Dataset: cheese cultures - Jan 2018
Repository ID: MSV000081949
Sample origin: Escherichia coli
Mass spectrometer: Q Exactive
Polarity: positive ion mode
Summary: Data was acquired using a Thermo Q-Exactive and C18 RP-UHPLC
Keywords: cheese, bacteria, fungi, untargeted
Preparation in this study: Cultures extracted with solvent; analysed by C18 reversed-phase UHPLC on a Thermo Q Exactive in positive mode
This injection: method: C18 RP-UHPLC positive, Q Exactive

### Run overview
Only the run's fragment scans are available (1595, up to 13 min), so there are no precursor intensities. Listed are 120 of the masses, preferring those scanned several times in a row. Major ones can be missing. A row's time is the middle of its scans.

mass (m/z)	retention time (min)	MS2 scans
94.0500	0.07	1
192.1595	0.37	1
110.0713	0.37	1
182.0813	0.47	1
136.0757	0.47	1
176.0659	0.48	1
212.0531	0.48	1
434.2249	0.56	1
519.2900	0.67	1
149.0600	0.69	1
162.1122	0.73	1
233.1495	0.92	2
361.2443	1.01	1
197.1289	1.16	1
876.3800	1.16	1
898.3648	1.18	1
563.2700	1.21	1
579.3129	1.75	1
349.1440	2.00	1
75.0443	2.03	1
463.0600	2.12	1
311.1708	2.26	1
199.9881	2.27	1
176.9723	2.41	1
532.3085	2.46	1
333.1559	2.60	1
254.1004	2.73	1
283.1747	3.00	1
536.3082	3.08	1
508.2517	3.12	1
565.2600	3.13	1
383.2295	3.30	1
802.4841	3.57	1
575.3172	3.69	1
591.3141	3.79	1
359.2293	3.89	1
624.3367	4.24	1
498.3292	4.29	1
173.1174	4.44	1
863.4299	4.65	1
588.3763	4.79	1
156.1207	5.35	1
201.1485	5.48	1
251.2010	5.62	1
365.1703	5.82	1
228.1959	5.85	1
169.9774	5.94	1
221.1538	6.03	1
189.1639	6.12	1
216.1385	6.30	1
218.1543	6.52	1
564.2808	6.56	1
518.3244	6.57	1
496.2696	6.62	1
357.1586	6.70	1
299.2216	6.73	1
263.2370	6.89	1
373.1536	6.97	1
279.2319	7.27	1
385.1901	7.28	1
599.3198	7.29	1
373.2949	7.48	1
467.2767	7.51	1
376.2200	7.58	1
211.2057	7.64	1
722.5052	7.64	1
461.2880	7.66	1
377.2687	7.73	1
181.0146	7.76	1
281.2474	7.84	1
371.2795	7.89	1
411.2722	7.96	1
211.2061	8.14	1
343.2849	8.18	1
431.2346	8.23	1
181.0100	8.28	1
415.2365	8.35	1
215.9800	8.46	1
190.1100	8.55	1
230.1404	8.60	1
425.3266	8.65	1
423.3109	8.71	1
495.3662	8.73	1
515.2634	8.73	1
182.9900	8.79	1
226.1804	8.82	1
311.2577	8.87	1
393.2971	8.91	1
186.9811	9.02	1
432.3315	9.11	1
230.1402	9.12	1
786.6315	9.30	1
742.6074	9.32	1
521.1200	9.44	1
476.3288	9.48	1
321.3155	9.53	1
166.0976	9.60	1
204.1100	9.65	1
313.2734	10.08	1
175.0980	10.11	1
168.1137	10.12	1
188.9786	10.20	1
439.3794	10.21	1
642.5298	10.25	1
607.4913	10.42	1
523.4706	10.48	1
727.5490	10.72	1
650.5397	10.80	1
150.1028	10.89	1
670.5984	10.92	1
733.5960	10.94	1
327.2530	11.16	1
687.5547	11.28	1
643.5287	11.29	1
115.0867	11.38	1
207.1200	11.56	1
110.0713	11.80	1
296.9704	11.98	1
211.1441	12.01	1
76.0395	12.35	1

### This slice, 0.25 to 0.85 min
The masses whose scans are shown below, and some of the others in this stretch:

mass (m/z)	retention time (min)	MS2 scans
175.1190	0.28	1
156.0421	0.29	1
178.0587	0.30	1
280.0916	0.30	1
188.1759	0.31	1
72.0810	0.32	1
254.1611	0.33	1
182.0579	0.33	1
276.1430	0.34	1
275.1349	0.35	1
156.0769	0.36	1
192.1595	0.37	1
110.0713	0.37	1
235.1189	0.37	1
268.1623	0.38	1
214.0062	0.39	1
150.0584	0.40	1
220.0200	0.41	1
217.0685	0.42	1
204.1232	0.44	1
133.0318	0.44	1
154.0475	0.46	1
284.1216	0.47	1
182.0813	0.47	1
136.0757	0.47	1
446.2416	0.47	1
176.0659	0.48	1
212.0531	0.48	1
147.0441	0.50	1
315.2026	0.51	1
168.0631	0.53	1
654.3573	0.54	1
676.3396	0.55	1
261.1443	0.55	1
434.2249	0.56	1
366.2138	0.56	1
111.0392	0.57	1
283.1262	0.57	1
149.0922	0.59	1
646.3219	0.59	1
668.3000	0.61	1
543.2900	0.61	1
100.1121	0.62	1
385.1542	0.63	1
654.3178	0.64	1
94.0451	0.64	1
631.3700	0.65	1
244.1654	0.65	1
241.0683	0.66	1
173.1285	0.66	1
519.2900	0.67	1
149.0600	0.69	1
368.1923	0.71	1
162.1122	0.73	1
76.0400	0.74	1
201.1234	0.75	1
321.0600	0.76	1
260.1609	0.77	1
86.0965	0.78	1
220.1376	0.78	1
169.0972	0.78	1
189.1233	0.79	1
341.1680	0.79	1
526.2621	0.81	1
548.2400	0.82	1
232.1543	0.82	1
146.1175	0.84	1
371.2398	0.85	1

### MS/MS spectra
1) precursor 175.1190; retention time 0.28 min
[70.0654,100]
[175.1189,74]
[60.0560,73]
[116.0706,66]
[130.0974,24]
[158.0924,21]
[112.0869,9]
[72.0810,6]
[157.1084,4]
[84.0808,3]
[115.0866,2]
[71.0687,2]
C6H14N4O2, seen as [M+H]+. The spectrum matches Arginine, N=C(N)NCCCC(N)C(=O)O (MSI level 2).
Annotated peaks:
- 175.1189 = C6H15N4O2+ (precursor)
- 158.0924 = C6H12N3O2+ (loss of NH3)
- 157.1084 = C6H13N4O+ (loss of H2O)
- 130.0974 = C5H12N3O+ (loss of CH3NO)
- 116.0706 = C5H10NO2+ (piece *CCCC(N)C(=O)O)
- 115.0866 = C5H11N2O+ (loss of CH4N2O)
- 112.0869 = C5H10N3+ (loss of CH5NO2)
- 72.0810 = C4H10N+
- 70.0654 = C4H8N+

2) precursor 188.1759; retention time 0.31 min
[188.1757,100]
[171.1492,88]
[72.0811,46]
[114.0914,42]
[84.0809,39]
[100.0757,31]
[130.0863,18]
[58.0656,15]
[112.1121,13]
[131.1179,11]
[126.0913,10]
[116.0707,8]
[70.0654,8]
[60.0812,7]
Level 2: N1-Acetylspermidine | C9H21N3O | [M+H]+ | CC(=O)NCCCNCCCCN The spectrum does not separate it from N8-Acetylspermidine (CC(O)=NCCCCNCCCN).
Annotated peaks:
- 188.1757 = C9H22N3O+ (precursor)
- 171.1492 = C9H19N2O+ (loss of NH3)
- 131.1179 = C6H15N2O+ (loss of C3H7N)
- 114.0914 = C6H12NO+ (loss of C3H10N2)
- 112.1121 = C7H14N+ (loss of C2H8N2O)
- 100.0757 = C5H10NO+ (loss of C4H12N2)
- 84.0809 = C5H10N+
- 72.0811 = C4H10N+
- 70.0654 = C4H8N+
- 58.0656 = C3H8N+

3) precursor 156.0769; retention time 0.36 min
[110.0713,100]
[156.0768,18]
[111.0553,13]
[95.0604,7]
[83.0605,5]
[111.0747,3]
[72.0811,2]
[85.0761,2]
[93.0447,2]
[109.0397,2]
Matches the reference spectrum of histidine. Formula C6H9N3O2, ion [M+H]+, structure NC(Cc1cnc[nH]1)C(=O)O.
Annotated peaks:
- 156.0768 = C6H10N3O2+ (precursor)
- 110.0713 = C5H8N3+ histidine immonium
- 95.0604 = C5H7N2+ (loss of CH3NO2)
- 93.0447 = C5H5N2+ (loss of CH5NO2)
- 83.0605 = C4H7N2+ (piece *Cc1cnc[nH]1)

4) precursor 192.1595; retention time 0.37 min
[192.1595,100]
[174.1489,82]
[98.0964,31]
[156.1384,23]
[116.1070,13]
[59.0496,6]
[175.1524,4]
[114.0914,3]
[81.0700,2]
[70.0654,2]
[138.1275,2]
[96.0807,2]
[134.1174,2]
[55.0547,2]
[M+H]+, C9H21NO3, CC(O)CN(CC(C)O)CC(C)O, Triisopropanolamine [level 2].
Annotated peaks:
- 192.1595 = C9H22NO3+ (precursor)
- 174.1489 = C9H20NO2+ (loss of H2O)
- 156.1384 = C9H18NO+ (loss of 2 H2O)
- 138.1275 = C9H16N+ (loss of 3 H2O)
- 116.1070 = C6H14NO+ (loss of C3H8O2)
- 114.0914 = C6H12NO+
- 98.0964 = C6H12N+
- 96.0807 = C6H10N+
- 81.0700 = C6H9+
- 59.0496 = C3H7O+

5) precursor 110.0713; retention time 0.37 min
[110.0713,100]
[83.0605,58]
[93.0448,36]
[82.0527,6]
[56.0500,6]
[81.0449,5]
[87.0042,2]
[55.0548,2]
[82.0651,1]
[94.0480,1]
Composition C5H8N3+; not identified further. Possibly formed in the source. Confidence 1.00.
Annotated peaks:
- 110.0713 = C5H8N3+ (precursor)
- 93.0448 = C5H5N2+ (loss of NH3)
- 83.0605 = C4H7N2+ (loss of HCN)
- 81.0449 = C4H5N2+ (loss of CH3N)
- 56.0500 = C3H6N+ (loss of C2H2N2)

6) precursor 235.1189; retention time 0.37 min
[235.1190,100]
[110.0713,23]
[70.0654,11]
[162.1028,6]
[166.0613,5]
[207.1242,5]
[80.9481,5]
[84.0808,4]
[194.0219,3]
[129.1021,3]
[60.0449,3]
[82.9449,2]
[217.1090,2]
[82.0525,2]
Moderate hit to Cyclo(his-pro), O=C1NC(Cc2cnc[nH]2)C(=O)N2CCCC12; C11H14N4O2 as [M+H]+. The formula is firmer than the structure.
Annotated peaks:
- 235.1190 = C11H15N4O2+ (precursor)
- 217.1090 = C11H13N4O+ (loss of H2O)
- 207.1242 = C10H15N4O+ (loss of CO)
- 166.0613 = C7H8N3O2+ (loss of C4H7N)
- 162.1028 = C9H12N3+ (loss of C2H3NO2)
- 110.0713 = C5H8N3+
- 70.0654 = C4H8N+

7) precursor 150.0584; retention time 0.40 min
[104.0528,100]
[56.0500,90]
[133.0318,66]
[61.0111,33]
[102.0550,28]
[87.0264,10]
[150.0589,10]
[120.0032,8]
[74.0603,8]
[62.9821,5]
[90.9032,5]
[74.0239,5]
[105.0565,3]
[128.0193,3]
Neutral formula C5H11NO2S ([M+H]+); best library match Methionine, SMILES C(CSC)C(N)C(=O)O.
Annotated peaks:
- 150.0589 = C5H12NO2S+ (precursor)
- 133.0318 = C5H9O2S+ (loss of NH3)
- 104.0528 = C4H10NS+ (loss of CH2O2)
- 102.0550 = C4H8NO2+ (loss of CH4S)
- 87.0264 = C4H7S+ (loss of CH5NO2)
- 74.0603 = C3H8NO+ (loss of C2H4OS)
- 74.0239 = C2H4NO2+ (loss of C3H8S)
- 61.0111 = C2H5S+ (loss of C3H7NO2)
- 56.0500 = C3H6N+ (loss of C2H6O2S)

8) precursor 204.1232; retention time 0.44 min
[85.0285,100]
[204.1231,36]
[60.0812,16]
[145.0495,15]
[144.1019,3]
Composition C9H18NO4+; not identified further. Confidence 1.00. Likely class: Carboxylic acids and derivatives.
Annotated peaks:
- 204.1231 = C9H18NO4+ (precursor)
- 145.0495 = C6H9O4+ (loss of C3H9N)
- 85.0285 = C4H5O2+
- 60.0812 = C3H10N+

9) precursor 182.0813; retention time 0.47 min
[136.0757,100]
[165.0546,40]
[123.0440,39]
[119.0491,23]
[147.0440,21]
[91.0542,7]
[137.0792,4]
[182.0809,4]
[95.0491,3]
Neutral formula C9H11NO3 ([M+H]+); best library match Tyrosine, SMILES NC(Cc1ccc(O)cc1)C(=O)O.
Annotated peaks:
- 182.0809 = C9H12NO3+ (precursor)
- 165.0546 = C9H9O3+ (loss of NH3)
- 147.0440 = C9H7O2+ (loss of H2O + NH3)
- 136.0757 = C8H10NO+ (loss of CH2O2)
- 123.0440 = C7H7O2+ (loss of C2H5NO)
- 119.0491 = C8H7O+ (loss of CH5NO2)
- 95.0491 = C6H7O+ (loss of C3H5NO2)
- 91.0542 = C7H7+ (loss of C2H5NO3)

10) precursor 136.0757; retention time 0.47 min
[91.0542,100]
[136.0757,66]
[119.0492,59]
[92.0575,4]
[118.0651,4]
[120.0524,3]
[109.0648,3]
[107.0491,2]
Composition C8H10NO+; not identified further. Possibly formed in the source. Confidence 1.00.
Annotated peaks:
- 136.0757 = C8H10NO+ (precursor)
- 119.0492 = C8H7O+ (loss of NH3)
- 118.0651 = C8H8N+ (loss of H2O)
- 91.0542 = C7H7+ (loss of CH3NO)

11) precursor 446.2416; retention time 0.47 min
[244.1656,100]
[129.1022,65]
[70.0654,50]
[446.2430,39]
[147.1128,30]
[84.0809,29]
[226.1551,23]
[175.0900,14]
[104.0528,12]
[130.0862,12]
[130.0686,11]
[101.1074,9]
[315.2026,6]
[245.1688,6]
Ion C19H36N5O5S+, likely [M+H]+ of C19H35N5O5S; structure open. Confidence 0.98.
Candidates for C19H35N5O5S [M+H]+, with the chance of each:
- CSCCC(N)C(=O)NC(C)C(=O)N1CCCC1C(=O)NC(CCCCN)C(=O)O (in silico), p=23%
- none of these, p=77%
Annotated peaks:
- 446.2430 = C19H36N5O5S+ (precursor)
- 315.2026 = C14H27N4O4+
- 244.1656 = C11H22N3O3+
- 226.1551 = C11H20N3O2+
- 175.0900 = C7H15N2OS+
- 147.1128 = C6H15N2O2+
- 130.0862 = C6H12NO2+
- 130.0686 = C6H12NS+
- 129.1022 = C6H13N2O+
- 104.0528 = C4H10NS+
- 101.1074 = C5H13N2+
- 84.0809 = C5H10N+
- 70.0654 = C4H8N+

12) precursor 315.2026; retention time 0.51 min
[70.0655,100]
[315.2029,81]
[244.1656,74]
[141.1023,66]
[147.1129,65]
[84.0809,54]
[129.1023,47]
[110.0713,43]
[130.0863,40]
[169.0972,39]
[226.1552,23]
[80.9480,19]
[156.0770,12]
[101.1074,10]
Putatively alanylprolyllysine (C14H26N4O4, [M+H]+): N(C(=O)C1CCCN1C(=O)C(C)N)C(CCCCN)C(=O)O.
Annotated peaks:
- 315.2029 = C14H27N4O4+ (precursor)
- 244.1656 = C11H22N3O3+ (piece *N1CCCC1C(=O)NC(CCCCN)C(=O)O)
- 226.1552 = C11H20N3O2+ (loss of C3H7NO2)
- 169.0972 = C8H13N2O2+ (piece *C(=O)C1CCCN1C(=O)C(C)N)
- 147.1129 = C6H15N2O2+ (piece *NC(CCCCN)C(=O)O)
- 141.1023 = C7H13N2O+ (piece *C1CCCN1C(=O)C(C)N)
- 130.0863 = C6H12NO2+ (piece *C(CCCCN)C(=O)O)
- 129.1023 = C6H13N2O+
- 101.1074 = C5H13N2+
- 84.0809 = C5H10N+
- 70.0655 = C4H8N+ pyrrolinium (proline/pyrrolidine immonium)

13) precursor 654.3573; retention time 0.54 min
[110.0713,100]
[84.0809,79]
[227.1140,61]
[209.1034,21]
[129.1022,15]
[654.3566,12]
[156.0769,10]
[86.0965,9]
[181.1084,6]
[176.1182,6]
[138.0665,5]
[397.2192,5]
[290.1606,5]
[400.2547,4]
Ion C28H48N9O9+, likely [M+H]+ of C28H47N9O9; structure open. Confidence 0.99.
Annotated peaks:
- 654.3566 = C28H48N9O9+ (precursor)
- 227.1140 = C9H15N4O3+
- 209.1034 = C9H13N4O2+
- 181.1084 = C8H13N4O+
- 176.1182 = C10H14N3+
- 156.0769 = C6H10N3O2+
- 138.0665 = C6H8N3O+
- 129.1022 = C6H13N2O+
- 110.0713 = C5H8N3+
- 86.0965 = C5H12N+
- 84.0809 = C5H10N+

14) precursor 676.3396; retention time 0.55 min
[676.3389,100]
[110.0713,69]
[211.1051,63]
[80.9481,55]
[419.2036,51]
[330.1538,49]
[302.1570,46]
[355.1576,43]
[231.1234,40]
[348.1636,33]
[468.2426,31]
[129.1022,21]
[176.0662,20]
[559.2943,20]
Elutes with scan 13, and together they fit one molecule, C28H47N9O9, as [M+H]+ there and [M+Na]+ here. That would make the ion C28H47N9NaO9+.
Annotated peaks:
- 676.3389 = C28H47N9NaO9+ (precursor)
- 129.1022 = C6H13N2O+
- 110.0713 = C5H8N3+

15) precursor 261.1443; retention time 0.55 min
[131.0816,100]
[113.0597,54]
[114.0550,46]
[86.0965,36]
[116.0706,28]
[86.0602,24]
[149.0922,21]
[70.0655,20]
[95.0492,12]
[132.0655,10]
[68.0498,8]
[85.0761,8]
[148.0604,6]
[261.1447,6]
Composition C11H21N2O5+; not identified further. Possibly formed in the source. Confidence 1.00.
Annotated peaks:
- 261.1447 = C11H21N2O5+ (precursor)
- 149.0922 = C5H13N2O3+
- 148.0604 = C5H10NO4+
- 132.0655 = C5H10NO3+
- 131.0816 = C5H11N2O2+
- 116.0706 = C5H10NO2+
- 114.0550 = C5H8NO2+
- 113.0597 = C6H9O2+
- 95.0492 = C6H7O+
- 86.0965 = C5H12N+
- 86.0602 = C4H8NO+
- 85.0761 = C4H9N2+
- 70.0655 = C4H8N+
- 68.0498 = C4H6N+

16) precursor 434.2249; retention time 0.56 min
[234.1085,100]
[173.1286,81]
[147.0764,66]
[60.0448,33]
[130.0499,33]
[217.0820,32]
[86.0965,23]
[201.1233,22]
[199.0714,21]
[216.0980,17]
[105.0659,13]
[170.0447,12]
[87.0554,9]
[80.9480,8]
Ion C17H32N5O8+, likely [M+H]+ of C17H31N5O8; structure open. Confidence 0.98. Likely class: Polypeptides.
Candidates for C17H31N5O8 [M+H]+, with the chance of each:
- CCC(C)C(NC(=O)C(N)CO)C(=O)NC(CO)C(=O)NC(CCC(N)=O)C(=O)O (in silico), p=8%
- CC(C)CC(NC(=O)C(N)CO)C(=O)NC(CO)C(=O)NC(CCC(N)=O)C(=O)O (in silico), p=7%
- none of these, p=85%
Annotated peaks:
- 234.1085 = C8H16N3O5+
- 217.0820 = C8H13N2O5+
- 216.0980 = C8H14N3O4+
- 201.1233 = C9H17N2O3+
- 199.0714 = C8H11N2O4+
- 173.1286 = C8H17N2O2+
- 170.0447 = C7H8NO4+
- 147.0764 = C5H11N2O3+
- 130.0499 = C5H8NO3+
- 105.0659 = C3H9N2O2+
- 87.0554 = C3H7N2O+
- 86.0965 = C5H12N+
- 60.0448 = C2H6NO+

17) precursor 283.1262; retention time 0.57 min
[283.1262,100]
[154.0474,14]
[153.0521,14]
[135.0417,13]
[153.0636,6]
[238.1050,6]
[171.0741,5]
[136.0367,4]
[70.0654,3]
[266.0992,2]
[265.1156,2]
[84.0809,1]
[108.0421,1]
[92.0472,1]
[M+Na]+ of C11H20N2O5, probably CC(=CC(=O)N(O)CCCC(N)C(=O)O)CCO. Confidence 0.71.
Candidates for C11H20N2O5 [M+Na]+, with the chance of each:
- CC(=CC(=O)N(O)CCCC(N)C(=O)O)CCO, p=71%
- none of these, p=29%
Annotated peaks:
- 283.1262 = C11H20N2NaO5+ (precursor)
- 266.0992 = C11H17NNaO5+ (loss of NH3)
- 265.1156 = C11H18N2NaO4+ (loss of H2O)
- 238.1050 = C10H17NNaO4+ (loss of CH3NO)
- 171.0741 = C5H12N2NaO3+
- 154.0474 = C5H9NNaO3+
- 153.0636 = C5H10N2NaO2+
- 153.0521 = C6H10NaO3+
- 136.0367 = C5H7NNaO2+
- 135.0417 = C6H8NaO2+
- 108.0421 = C4H7NNaO+
- 92.0472 = C4H7NNa+
- 84.0809 = C5H10N+
- 70.0654 = C4H8N+

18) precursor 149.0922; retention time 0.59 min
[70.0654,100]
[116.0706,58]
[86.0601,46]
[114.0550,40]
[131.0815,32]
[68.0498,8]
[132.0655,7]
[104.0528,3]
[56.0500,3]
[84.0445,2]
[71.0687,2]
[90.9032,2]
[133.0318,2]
Composition C5H13N2O3+; not identified further. Confidence 1.00. Likely class: Carboxylic acids and derivatives.
Annotated peaks:
- 132.0655 = C5H10NO3+ (loss of NH3)
- 131.0815 = C5H11N2O2+ (loss of H2O)
- 114.0550 = C5H8NO2+ (loss of H2O + NH3)
- 86.0601 = C4H8NO+ (loss of CH5NO2)
- 70.0654 = C4H8N+ (loss of CH5NO3)
- 68.0498 = C4H6N+

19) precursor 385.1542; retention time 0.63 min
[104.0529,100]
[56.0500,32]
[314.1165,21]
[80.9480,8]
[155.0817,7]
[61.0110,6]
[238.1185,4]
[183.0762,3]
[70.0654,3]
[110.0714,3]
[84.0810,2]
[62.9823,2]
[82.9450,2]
By mass alone: 155.0817 C7H11N2O2+, 56.0500 C3H6N+. Ranked ion formulas (unconfirmed): C16H25N4O5S+ 0.16.

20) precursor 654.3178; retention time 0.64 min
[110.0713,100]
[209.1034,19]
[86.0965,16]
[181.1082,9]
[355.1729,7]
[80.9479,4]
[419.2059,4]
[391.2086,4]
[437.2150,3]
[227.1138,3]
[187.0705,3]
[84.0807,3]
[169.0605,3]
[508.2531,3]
By mass alone: 110.0713 C5H8N3+, 86.0965 C5H12N+. Commonly read as 110.0713 (histidine immonium), 86.0965 (leucine or isoleucine immonium), though other structures fit.

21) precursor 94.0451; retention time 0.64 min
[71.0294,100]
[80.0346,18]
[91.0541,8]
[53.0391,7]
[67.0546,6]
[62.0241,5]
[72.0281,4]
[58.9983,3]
No confident match or formula.

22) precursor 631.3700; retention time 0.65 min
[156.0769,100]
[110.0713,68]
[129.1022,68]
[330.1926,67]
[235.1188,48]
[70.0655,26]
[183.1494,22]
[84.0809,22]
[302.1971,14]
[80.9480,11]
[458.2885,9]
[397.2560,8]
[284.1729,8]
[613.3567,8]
Ion C29H47N10O6+, likely [M+H]+ of C29H46N10O6; structure open. Confidence 0.86.
Candidates for C29H46N10O6 [M+H]+, with the chance of each:
- CC(C)CC(NC(=O)C1CCCN1C(=O)C(N)Cc1cnc[nH]1)C(=O)NC(CCCCN)C(=O)NC(Cc1cnc[nH]1)C(=O)O (in silico), p=7%
- CCC(C)C(NC(=O)C1CCCN1C(=O)C(N)Cc1cnc[nH]1)C(=O)NC(CCCCN)C(=O)NC(Cc1cnc[nH]1)C(=O)O (in silico), p=3%
- none of these, p=90%
Annotated peaks:
- 613.3567 = C29H45N10O5+ (loss of H2O)
- 183.1494 = C10H19N2O+
- 156.0769 = C6H10N3O2+
- 129.1022 = C6H13N2O+
- 110.0713 = C5H8N3+
- 84.0809 = C5H10N+
- 70.0655 = C4H8N+

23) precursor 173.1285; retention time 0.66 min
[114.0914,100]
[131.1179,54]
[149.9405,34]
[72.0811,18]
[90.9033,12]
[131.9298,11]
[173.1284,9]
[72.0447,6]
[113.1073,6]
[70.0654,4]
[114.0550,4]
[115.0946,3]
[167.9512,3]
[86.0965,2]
[M+H]+ of C8H16N2O2, probably N-(4-acetamidobutyl)acetamide, CC(=O)NCCCCNC(C)=O. Confidence 0.76.
Candidates for C8H16N2O2 [M+H]+, with the chance of each:
- N-(4-acetamidobutyl)acetamide, CC(=O)NCCCCNC(C)=O, p=76%
- none of these, p=24%
Annotated peaks:
- 173.1284 = C8H17N2O2+ (precursor)
- 131.1179 = C6H15N2O+ (loss of C2H2O)
- 114.0914 = C6H12NO+ (piece *CCCCNC(C)=O)
- 114.0550 = C5H8NO2+ (loss of C3H9N)
- 113.1073 = C6H13N2+ (loss of C2H4O2)
- 72.0811 = C4H10N+
- 72.0447 = C3H6NO+
- 70.0654 = C4H8N+

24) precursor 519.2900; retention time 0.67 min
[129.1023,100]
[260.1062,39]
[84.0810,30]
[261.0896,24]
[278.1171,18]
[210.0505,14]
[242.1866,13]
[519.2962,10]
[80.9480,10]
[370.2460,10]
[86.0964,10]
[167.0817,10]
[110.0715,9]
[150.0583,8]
By mass alone: 167.0817 C8H11N2O2+, 129.1023 C6H13N2O+, 110.0715 C5H8N3+, 86.0964 C5H12N+, 84.0810 C5H10N+. Commonly read as 84.0810 (lysine or pipecolate immonium), though other structures fit.

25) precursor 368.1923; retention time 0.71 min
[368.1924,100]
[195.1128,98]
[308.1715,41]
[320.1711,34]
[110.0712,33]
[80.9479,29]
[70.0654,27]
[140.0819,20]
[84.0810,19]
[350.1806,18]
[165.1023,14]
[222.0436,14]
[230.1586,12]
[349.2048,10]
Ion formula probably C16H26N5O5+. Confidence 0.84.
Annotated peaks:
- 368.1924 = C16H26N5O5+ (precursor)
- 320.1711 = C15H22N5O3+ (loss of CH4O2)
- 308.1715 = C14H22N5O3+ (loss of C2H4O2)
- 195.1128 = C10H15N2O2+
- 165.1023 = C9H13N2O+
- 140.0819 = C6H10N3O+
- 110.0712 = C5H8N3+
- 84.0810 = C5H10N+
- 70.0654 = C4H8N+

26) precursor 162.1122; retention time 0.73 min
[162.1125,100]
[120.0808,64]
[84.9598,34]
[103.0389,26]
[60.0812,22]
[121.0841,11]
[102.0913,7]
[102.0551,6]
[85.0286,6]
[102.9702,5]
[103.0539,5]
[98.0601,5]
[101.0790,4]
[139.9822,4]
Ion formula probably C7H16NO3+.

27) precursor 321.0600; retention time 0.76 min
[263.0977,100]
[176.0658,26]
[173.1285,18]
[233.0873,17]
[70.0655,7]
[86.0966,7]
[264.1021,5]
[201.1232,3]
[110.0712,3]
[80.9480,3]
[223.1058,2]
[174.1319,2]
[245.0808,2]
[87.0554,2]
By mass alone: 86.0966 C5H12N+, 70.0655 C4H8N+.

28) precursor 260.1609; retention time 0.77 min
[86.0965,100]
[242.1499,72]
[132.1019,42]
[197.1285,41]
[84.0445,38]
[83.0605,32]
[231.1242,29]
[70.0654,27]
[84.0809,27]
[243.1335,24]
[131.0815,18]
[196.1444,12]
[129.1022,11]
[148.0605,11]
Ion C11H22N3O4+, likely [M+H]+ of C11H21N3O4; structure open. Confidence 0.94.
Annotated peaks:
- 243.1335 = C11H19N2O4+ (loss of NH3)
- 242.1499 = C11H20N3O3+ (loss of H2O)
- 197.1285 = C10H17N2O2+ (loss of CH5NO2)
- 196.1444 = C10H18N3O+ (loss of CH2O2 + H2O)
- 148.0605 = C5H10NO4+
- 132.1019 = C6H14NO2+
- 131.0815 = C5H11N2O2+
- 129.1022 = C6H13N2O+
- 86.0965 = C5H12N+
- 84.0809 = C5H10N+
- 84.0445 = C4H6NO+
- 83.0605 = C4H7N2+
- 70.0654 = C4H8N+

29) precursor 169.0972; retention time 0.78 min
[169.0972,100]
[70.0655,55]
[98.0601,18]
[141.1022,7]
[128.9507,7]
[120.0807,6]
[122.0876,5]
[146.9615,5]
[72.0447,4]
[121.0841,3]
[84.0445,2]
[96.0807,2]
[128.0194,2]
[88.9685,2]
Ion C8H13N2O2+, likely [M+H]+ of C8H12N2O2; structure open. Confidence 0.96.
Candidates for C8H12N2O2 [M+H]+, with the chance of each:
- Cyclo(-Ala-Pro), CC1N=C(O)C2CCCN2C1=O, p=50%
- CC1C(=O)NC(=O)C2CCCN12, p=3%
- none of these, p=47%
Annotated peaks:
- 169.0972 = C8H13N2O2+ (precursor)
- 141.1022 = C7H13N2O+ (loss of CO)
- 98.0601 = C5H8NO+ (loss of C3H5NO)
- 72.0447 = C3H6NO+ (loss of C5H7NO)
- 70.0655 = C4H8N+ (loss of C4H5NO2)

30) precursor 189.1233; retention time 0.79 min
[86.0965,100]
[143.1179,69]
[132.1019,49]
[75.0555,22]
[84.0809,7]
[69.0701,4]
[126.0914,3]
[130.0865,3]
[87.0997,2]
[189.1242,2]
Ion C8H17N2O3+, likely [M+H]+ of C8H16N2O3; structure open. Confidence 0.96.
Candidates for C8H16N2O3 [M+H]+, with the chance of each:
- Gly-Ile, CCC(C)C(NC(=O)CN)C(=O)O, p=15%
- Gly-Leu, CC(C)CC(NC(=O)CN)C(=O)O, p=12%
- none of these, p=73%
Annotated peaks:
- 189.1242 = C8H17N2O3+ (precursor)
- 143.1179 = C7H15N2O+ (loss of CH2O2)
- 132.1019 = C6H14NO2+ (loss of C2H3NO)
- 86.0965 = C5H12N+
- 84.0809 = C5H10N+
- 75.0555 = C2H7N2O+

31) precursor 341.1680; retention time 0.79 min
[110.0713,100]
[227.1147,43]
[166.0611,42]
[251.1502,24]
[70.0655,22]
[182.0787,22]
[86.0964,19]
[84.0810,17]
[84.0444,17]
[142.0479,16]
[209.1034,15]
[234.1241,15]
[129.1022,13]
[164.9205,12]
By mass alone: 129.1022 C6H13N2O+, 110.0713 C5H8N3+, 86.0964 C5H12N+, 84.0810 C5H10N+, 84.0444 C4H6NO+, 70.0655 C4H8N+. Commonly read as 110.0713 (histidine immonium), 86.0964 (leucine or isoleucine immonium), 84.0810 (lysine or pipecolate immonium), though other structures fit.

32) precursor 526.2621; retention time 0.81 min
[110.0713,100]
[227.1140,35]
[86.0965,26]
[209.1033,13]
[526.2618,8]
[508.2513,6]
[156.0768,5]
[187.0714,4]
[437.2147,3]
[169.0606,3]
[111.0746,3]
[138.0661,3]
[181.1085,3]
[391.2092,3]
Ion C22H36N7O8+, likely [M+H]+ of C22H35N7O8; structure open. Confidence 1.00.
Candidates for C22H35N7O8 [M+H]+, with the chance of each:
- CCC(C)C(NC(=O)CNC(=O)C(N)CCC(=O)O)C(=O)NC(Cc1cnc[nH]1)C(=O)NC(C)C(=O)O (in silico), p=14%
- CC(C)CC(NC(=O)CNC(=O)C(N)CCC(=O)O)C(=O)NC(Cc1cnc[nH]1)C(=O)NC(C)C(=O)O, p=8%
- none of these, p=78%
Annotated peaks:
- 526.2618 = C22H36N7O8+ (precursor)
- 508.2513 = C22H34N7O7+ (loss of H2O)
- 227.1140 = C9H15N4O3+
- 209.1033 = C9H13N4O2+
- 187.0714 = C7H11N2O4+
- 156.0768 = C6H10N3O2+
- 110.0713 = C5H8N3+
- 86.0965 = C5H12N+

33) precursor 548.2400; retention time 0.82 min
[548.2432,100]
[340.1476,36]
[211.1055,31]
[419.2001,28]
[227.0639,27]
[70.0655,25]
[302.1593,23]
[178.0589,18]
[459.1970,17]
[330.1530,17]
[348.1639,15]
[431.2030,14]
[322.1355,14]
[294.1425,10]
By mass alone: 70.0655 C4H8N+. Commonly read as 70.0655 (proline immonium), though other structures fit.

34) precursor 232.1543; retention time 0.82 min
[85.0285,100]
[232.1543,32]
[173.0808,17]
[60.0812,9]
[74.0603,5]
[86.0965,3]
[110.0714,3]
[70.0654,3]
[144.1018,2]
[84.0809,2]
acylcarnitine; CAR 4:0; C11H21NO4; [M+H]+.
Annotated peaks:
- 232.1543 = C11H22NO4+ (precursor)
- 173.0808 = C8H13O4+ (loss of C3H9N)
- 85.0285 = C4H5O2+
- 74.0603 = C3H8NO+
- 60.0812 = C3H10N+

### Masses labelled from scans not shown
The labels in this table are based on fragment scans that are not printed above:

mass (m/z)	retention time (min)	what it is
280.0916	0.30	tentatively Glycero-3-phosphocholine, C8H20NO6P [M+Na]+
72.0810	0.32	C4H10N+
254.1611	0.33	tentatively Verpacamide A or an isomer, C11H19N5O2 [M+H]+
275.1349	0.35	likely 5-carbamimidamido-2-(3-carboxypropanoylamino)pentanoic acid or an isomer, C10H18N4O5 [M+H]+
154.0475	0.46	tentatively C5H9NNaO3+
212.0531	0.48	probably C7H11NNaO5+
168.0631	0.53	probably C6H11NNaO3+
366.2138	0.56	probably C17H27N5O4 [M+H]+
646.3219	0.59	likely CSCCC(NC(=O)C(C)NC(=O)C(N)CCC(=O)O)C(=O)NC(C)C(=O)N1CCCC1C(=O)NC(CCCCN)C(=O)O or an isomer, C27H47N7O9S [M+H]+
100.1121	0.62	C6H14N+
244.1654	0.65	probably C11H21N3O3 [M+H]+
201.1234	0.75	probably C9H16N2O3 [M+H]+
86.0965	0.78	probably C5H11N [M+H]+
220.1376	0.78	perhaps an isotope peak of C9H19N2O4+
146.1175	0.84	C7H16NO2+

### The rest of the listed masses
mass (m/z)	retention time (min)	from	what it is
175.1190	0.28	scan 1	putatively Arginine, C6H14N4O2 [M+H]+
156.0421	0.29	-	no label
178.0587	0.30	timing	probably [M+Na]+ of the molecule that gives 156.0769 (putatively histidine)
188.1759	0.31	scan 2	putatively N1-Acetylspermidine or an isomer, C9H21N3O [M+H]+
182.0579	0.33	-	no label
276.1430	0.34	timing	probably [M+Na]+ of the molecule that gives 254.1611 (tentatively Verpacamide A or an isomer)
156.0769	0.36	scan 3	putatively histidine, C6H9N3O2 [M+H]+
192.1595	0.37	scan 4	putatively Triisopropanolamine, C9H21NO3 [M+H]+, usually a lab contaminant
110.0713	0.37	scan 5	C5H8N3+
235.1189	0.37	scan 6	tentatively Cyclo(his-pro) or an isomer, C11H14N4O2 [M+H]+
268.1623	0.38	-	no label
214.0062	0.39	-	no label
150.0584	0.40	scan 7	putatively Methionine, C5H11NO2S [M+H]+
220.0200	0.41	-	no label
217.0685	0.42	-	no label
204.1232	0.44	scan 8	C9H18NO4+
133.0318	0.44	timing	probably [M+H-NH3]+ of the molecule that gives 150.0584 (putatively Methionine)
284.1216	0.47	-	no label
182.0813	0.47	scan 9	putatively Tyrosine, C9H11NO3 [M+H]+
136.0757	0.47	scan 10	C8H10NO+
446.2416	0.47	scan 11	probably C19H35N5O5S [M+H]+
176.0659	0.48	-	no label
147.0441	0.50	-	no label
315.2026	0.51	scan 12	putatively alanylprolyllysine, C14H26N4O4 [M+H]+
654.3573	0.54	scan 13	probably C28H47N9O9 [M+H]+
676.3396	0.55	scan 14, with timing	probably [M+Na]+ of the molecule that gives 654.3573 (C28H47N9O9)
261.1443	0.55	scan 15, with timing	probably [M+H]+ of the molecule that gives 283.1262 (likely CC(=CC(=O)N(O)CCCC(N)C(=O)O)CCO)
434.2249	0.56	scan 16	probably C17H31N5O8 [M+H]+
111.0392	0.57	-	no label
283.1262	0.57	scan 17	likely CC(=CC(=O)N(O)CCCC(N)C(=O)O)CCO, C11H20N2O5 [M+Na]+
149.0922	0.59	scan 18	C5H13N2O3+
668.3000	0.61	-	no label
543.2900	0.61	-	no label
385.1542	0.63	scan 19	no label
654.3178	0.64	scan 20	no label
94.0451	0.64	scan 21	no label
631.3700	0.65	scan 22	probably C29H46N10O6 [M+H]+
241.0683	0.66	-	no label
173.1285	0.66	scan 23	likely N-(4-acetamidobutyl)acetamide, C8H16N2O2 [M+H]+
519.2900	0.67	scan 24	no label
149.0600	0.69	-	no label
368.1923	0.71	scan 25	tentatively C16H26N5O5+
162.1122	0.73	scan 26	tentatively C7H16NO3+
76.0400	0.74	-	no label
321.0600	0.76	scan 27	no label
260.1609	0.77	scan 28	probably C11H21N3O4 [M+H]+
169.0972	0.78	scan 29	probably C8H12N2O2 [M+H]+
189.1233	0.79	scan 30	probably C8H16N2O3 [M+H]+
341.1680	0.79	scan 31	no label
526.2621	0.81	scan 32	probably C22H35N7O8 [M+H]+
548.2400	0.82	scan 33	no label
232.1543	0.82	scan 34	CAR 4:0, C11H21NO4 [M+H]+
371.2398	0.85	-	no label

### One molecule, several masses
- At 0.33 min, 2 masses probably come from one molecule, tentatively Verpacamide A or an isomer (C11H19N5O2): 254.1611 [M+H]+ and 276.1430 [M+Na]+.
- At 0.36 min, 2 masses probably come from one molecule, putatively histidine (C6H9N3O2): 156.0769 [M+H]+ and 178.0587 [M+Na]+.
- At 0.40 min, 2 masses probably come from one molecule, putatively Methionine (C5H11NO2S): 150.0584 [M+H]+ and 133.0318 [M+H-NH3]+.
- At 0.54 min, 2 masses probably come from one molecule, C28H47N9O9: 654.3573 [M+H]+ and 676.3396 [M+Na]+.
- At 0.57 min, 2 masses probably come from one molecule, likely CC(=CC(=O)N(O)CCCC(N)C(=O)O)CCO (C11H20N2O5): 283.1262 [M+Na]+ and 261.1443 [M+H]+.